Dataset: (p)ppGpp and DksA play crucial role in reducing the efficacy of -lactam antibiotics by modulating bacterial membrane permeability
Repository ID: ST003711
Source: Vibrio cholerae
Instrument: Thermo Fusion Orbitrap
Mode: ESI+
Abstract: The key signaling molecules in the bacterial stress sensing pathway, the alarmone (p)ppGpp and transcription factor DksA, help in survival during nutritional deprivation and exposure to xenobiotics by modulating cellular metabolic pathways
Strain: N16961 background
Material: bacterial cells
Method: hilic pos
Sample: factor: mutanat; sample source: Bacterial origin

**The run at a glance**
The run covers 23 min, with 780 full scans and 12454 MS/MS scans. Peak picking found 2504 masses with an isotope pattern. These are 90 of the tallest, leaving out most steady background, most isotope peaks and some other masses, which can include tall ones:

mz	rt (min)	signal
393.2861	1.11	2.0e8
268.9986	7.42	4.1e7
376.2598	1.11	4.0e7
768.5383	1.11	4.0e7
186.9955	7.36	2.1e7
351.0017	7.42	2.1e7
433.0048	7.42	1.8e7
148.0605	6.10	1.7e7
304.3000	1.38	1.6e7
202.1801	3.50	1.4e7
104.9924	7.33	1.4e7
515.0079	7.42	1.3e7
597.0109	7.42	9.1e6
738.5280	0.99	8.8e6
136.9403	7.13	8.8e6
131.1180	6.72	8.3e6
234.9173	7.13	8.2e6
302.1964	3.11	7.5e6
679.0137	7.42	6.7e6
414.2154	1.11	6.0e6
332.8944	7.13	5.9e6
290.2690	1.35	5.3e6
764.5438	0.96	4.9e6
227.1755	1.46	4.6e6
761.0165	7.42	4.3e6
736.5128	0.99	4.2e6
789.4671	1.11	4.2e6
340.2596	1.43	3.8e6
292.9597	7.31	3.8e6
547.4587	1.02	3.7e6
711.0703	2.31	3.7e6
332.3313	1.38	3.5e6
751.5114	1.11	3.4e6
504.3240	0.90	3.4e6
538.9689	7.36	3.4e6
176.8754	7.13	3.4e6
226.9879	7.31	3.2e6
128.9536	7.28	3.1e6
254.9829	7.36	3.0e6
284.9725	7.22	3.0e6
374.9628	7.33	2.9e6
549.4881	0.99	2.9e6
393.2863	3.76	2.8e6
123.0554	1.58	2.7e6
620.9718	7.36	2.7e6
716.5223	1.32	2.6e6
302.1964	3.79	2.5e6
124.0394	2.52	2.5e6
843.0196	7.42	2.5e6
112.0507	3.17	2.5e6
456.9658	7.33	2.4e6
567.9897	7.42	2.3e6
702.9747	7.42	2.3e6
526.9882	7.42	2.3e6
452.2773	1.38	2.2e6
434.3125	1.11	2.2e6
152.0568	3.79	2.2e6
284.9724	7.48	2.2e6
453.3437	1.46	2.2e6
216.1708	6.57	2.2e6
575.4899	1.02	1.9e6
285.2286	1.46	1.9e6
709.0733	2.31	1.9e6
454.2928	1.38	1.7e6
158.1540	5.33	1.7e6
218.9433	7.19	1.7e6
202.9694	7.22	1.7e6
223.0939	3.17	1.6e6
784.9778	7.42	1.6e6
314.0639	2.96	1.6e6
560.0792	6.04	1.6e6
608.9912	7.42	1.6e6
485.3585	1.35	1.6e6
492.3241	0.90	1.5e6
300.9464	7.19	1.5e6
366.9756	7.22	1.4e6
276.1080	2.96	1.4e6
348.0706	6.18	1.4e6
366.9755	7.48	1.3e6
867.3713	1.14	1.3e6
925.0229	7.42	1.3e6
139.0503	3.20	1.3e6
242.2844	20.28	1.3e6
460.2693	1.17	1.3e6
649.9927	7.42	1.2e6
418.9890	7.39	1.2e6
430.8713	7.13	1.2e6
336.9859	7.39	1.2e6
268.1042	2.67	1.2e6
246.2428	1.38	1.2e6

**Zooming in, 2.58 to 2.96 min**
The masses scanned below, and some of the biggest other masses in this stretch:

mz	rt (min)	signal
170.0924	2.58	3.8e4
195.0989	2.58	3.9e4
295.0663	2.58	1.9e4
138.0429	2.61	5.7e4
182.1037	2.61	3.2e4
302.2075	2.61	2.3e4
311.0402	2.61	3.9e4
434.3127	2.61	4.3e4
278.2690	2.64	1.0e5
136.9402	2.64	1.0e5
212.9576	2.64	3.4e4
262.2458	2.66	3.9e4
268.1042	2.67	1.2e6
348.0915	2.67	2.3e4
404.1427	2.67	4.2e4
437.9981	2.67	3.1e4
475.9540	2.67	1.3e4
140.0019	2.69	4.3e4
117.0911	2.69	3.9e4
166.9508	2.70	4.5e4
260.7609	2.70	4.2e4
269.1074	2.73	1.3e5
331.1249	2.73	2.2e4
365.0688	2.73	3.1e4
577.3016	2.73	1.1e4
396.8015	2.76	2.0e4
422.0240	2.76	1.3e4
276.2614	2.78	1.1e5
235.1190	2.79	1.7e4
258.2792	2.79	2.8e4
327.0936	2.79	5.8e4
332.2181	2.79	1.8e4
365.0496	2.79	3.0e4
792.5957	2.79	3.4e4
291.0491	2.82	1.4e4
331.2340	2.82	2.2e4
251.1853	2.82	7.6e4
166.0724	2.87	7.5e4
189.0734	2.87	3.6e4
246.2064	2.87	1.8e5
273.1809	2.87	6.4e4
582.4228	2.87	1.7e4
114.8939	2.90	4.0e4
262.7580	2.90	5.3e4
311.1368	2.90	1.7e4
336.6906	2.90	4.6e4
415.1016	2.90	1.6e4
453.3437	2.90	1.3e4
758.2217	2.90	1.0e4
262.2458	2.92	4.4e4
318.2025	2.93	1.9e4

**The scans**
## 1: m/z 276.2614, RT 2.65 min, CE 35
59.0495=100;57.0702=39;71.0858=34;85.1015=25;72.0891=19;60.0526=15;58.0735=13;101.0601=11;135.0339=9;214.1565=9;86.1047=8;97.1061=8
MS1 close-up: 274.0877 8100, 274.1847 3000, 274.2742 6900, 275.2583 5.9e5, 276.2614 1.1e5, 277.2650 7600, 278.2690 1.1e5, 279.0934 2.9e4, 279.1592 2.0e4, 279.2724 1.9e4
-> Likely formula C16H34O3 ([M+H]+, ion C16H35O3+). The selected precursor is its M+1 isotope peak. Confidence 0.90.

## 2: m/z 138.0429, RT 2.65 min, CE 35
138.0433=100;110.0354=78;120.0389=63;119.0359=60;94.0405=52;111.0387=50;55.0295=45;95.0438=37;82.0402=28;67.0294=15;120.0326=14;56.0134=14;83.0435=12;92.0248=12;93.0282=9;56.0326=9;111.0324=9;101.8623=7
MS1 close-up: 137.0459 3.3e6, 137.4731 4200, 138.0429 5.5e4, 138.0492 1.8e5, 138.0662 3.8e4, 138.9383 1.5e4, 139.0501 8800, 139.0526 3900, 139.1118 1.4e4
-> Unknown. The spectrum may be mixed.

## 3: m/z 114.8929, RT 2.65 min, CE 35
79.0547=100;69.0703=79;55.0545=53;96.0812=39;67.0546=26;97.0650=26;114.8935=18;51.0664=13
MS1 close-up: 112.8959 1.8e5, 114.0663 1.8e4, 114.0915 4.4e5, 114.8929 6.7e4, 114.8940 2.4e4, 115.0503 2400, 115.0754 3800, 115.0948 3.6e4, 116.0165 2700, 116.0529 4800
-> No annotation. The spectrum may be mixed.

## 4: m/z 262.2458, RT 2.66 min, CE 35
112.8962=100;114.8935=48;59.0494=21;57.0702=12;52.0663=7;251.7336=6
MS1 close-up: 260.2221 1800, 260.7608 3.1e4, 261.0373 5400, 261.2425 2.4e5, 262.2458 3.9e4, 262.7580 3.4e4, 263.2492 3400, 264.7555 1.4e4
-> The ion is C15H33O3+. The selected precursor is its M+1 isotope peak.

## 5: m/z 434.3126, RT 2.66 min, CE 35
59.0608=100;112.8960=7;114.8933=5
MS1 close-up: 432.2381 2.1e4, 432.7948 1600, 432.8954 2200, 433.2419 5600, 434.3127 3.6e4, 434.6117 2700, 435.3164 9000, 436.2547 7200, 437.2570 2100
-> Tentative composition C23H40N5O3+. Another ion of the same compound would help confirm this. Confidence 0.68.
Assigned peaks:
  m/z 59.0608 C2H7N2+

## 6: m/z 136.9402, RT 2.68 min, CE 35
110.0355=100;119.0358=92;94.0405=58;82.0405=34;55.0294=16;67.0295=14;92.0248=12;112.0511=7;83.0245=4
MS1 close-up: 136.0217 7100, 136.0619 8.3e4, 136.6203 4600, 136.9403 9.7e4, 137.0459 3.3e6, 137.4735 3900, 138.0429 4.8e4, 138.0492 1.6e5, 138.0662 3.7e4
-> Not annotated. The spectrum may be mixed.

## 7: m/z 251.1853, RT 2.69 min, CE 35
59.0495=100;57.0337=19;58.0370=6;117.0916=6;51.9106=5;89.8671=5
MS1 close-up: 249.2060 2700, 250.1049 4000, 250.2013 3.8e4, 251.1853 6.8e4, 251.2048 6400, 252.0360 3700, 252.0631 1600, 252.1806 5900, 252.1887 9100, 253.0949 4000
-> [M+H]+ of C12H26O5; a weak lead is Tetrapropylene glycol, CC(O)COC(C)COC(C)COC(C)CO or something close to it. Confidence 0.51. Likely class: Organooxygen compounds.
Chance of each structure for C12H26O5 [M+H]+:
  Tetrapropylene glycol, CC(O)COC(C)COC(C)COC(C)CO: 38%
  CC(O)COCC(C)OC(C)COCC(C)O: 7%
  1-[2-[2-(2-hydroxypropoxy)propoxy]propoxy]propan-2-ol, CC(O)COCC(C)OCC(C)OCC(C)O: 6%
  3-[3-[3-(3-hydroxypropoxy)propoxy]propoxy]propan-1-ol, OCCCOCCCOCCCOCCCO: 4%
  other: 45%
Assigned peaks:
  m/z 57.0337 C3H5O+
  m/z 59.0495 C3H7O+
  m/z 117.0916 C6H13O2+

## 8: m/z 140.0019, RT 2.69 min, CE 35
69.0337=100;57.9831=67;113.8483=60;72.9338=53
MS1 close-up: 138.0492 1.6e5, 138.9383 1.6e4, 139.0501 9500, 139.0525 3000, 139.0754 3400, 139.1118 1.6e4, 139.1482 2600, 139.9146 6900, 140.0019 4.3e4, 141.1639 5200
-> Reads as inorganic or metal-containing ion. Confidence 0.65.

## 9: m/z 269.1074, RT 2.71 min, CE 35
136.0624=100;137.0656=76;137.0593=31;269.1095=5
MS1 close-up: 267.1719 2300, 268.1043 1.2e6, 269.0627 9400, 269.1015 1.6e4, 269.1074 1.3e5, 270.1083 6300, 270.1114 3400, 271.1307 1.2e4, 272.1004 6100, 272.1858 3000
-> Likely Adenosine, Nc1ncnc2c1ncn2C1OC(CO)C(O)C1O (C10H13N5O4, [M+H]+). The selected precursor is its M+1 isotope peak. Confidence 0.73.

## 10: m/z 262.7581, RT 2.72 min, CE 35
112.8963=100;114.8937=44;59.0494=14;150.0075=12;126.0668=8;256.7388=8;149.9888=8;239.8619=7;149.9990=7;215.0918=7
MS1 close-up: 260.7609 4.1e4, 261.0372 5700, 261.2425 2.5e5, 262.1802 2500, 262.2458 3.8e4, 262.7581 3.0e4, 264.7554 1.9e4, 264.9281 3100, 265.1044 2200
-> Not annotated. The spectrum may be mixed.

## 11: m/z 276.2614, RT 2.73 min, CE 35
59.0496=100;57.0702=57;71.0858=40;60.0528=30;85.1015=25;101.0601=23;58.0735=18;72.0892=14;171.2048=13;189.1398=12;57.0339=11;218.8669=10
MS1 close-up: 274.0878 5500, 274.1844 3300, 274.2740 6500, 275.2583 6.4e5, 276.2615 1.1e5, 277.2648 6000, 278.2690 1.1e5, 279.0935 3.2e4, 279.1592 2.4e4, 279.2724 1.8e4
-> Likely formula C16H34O3 ([M+H]+, ion C16H35O3+). The selected precursor is its M+1 isotope peak. Confidence 0.90.

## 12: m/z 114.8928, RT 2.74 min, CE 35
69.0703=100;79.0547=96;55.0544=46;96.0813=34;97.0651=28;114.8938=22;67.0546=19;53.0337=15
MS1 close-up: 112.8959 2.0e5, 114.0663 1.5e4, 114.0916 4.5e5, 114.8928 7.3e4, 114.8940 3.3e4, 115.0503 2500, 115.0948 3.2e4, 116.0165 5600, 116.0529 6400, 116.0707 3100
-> Not annotated.

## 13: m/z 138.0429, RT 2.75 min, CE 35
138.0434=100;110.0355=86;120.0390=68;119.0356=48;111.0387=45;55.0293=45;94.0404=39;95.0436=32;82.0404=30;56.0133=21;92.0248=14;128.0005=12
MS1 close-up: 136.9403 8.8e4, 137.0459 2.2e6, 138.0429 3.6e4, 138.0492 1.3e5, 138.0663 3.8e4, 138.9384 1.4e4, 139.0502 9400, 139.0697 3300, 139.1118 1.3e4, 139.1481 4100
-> Not annotated. The spectrum may be mixed.

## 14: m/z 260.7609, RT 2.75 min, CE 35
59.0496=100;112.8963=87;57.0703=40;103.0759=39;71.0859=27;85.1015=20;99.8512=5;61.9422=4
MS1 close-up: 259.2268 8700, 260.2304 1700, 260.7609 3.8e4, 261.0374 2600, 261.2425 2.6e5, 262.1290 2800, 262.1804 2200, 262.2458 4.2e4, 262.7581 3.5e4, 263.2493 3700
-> Not annotated. The spectrum may be mixed.

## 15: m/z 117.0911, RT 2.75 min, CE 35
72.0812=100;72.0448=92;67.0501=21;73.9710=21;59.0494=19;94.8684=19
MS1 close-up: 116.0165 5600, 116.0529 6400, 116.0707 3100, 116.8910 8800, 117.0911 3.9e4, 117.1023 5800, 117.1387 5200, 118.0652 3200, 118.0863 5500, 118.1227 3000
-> Tentative composition C6H13O2+. Possibly formed in the source. Some main peaks are unassigned, so the spectrum may be mixed.

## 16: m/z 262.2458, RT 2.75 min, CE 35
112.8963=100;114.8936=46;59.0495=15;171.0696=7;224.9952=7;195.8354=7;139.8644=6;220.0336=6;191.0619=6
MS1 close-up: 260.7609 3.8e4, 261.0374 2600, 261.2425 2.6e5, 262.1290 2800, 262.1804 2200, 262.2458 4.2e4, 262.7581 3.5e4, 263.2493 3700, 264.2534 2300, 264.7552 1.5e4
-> The ion is C15H33O3+. The selected precursor is its M+1 isotope peak.

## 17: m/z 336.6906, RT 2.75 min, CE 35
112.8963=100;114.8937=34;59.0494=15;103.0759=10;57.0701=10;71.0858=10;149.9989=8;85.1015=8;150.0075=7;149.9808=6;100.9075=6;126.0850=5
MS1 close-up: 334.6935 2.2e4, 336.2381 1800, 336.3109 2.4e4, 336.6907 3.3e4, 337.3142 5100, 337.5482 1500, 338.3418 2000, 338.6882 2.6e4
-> Reads as inorganic or metal-containing ion. Confidence 0.80.

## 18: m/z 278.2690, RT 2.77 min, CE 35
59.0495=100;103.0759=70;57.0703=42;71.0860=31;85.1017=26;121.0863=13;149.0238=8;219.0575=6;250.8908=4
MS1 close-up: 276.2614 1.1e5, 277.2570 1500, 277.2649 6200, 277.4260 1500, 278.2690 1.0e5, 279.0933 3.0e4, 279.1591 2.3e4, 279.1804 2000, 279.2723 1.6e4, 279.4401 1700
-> [M+NH4]+ of C15H32O3; a weak lead is 1-[2-(2-methoxyethoxy)ethoxy]decane, CCCCCCCCCCOCCOCCOC or something close to it. Confidence 0.52. Likely class: Organooxygen compounds.
Assigned peaks:
  m/z 57.0703 C4H9+
  m/z 59.0495 C3H7O+
  m/z 71.0860 C5H11+
  m/z 85.1017 C6H13+
  m/z 103.0759 C5H11O2+
  m/z 121.0863 C5H13O3+

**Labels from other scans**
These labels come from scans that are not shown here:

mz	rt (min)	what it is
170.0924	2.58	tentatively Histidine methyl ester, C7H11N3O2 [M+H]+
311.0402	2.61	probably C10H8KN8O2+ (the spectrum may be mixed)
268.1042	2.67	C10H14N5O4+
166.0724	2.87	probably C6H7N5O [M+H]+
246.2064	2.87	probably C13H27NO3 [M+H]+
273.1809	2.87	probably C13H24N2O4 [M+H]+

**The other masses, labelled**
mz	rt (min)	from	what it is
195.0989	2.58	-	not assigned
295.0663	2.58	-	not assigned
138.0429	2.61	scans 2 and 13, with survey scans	probably an isotope peak of 137.0459
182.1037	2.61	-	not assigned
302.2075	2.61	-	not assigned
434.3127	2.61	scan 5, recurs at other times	tentatively C23H40N5O3+ (perhaps background, or a peak's tail)
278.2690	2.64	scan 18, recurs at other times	tentatively 1-[2-(2-methoxyethoxy)ethoxy]decane or an isomer, C15H32O3 [M+NH4]+, usually a lab contaminant (perhaps background, or a peak's tail)
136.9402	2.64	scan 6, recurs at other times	not assigned (perhaps background, or a peak's tail)
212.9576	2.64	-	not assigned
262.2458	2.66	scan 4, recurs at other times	perhaps an isotope peak of C15H33O3+ (perhaps background, or a peak's tail)
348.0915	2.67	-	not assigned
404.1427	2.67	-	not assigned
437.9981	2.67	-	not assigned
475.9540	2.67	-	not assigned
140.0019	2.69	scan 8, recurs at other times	probably an inorganic or metal-containing ion (perhaps background, or a peak's tail)
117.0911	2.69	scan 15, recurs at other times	tentatively C6H13O2+ (the spectrum may be mixed) (perhaps background, or a peak's tail)
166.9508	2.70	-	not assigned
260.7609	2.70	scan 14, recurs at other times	not assigned (perhaps background, or a peak's tail)
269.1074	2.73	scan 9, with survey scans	probably an isotope peak of 268.1042
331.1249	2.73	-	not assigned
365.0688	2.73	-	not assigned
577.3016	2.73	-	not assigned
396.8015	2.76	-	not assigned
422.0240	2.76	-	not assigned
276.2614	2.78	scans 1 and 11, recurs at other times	perhaps an isotope peak of C16H35O3+ (perhaps background, or a peak's tail)
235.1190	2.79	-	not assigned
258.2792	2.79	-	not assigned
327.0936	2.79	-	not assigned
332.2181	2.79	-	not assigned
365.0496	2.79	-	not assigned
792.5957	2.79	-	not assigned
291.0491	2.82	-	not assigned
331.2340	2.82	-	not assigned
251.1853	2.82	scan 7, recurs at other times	tentatively Tetrapropylene glycol or an isomer, C12H26O5 [M+H]+, usually a lab contaminant (perhaps background, or a peak's tail)
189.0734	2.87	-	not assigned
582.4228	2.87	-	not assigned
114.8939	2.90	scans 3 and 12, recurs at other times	not assigned (perhaps background, or a peak's tail)
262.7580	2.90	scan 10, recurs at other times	not assigned (perhaps background, or a peak's tail)
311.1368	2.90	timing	probably [M+K]+ of the molecule that gives 273.1809 (C13H24N2O4)
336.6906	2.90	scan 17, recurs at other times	probably an inorganic or metal-containing ion (perhaps background, or a peak's tail)
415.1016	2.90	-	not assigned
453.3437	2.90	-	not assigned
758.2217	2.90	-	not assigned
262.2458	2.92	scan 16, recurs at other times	perhaps an isotope peak of C15H33O3+ (perhaps background, or a peak's tail)
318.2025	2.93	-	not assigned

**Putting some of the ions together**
- At 2.87 min, 2 masses probably come from one molecule, C13H24N2O4: 273.1809 [M+H]+ and 311.1368 [M+K]+.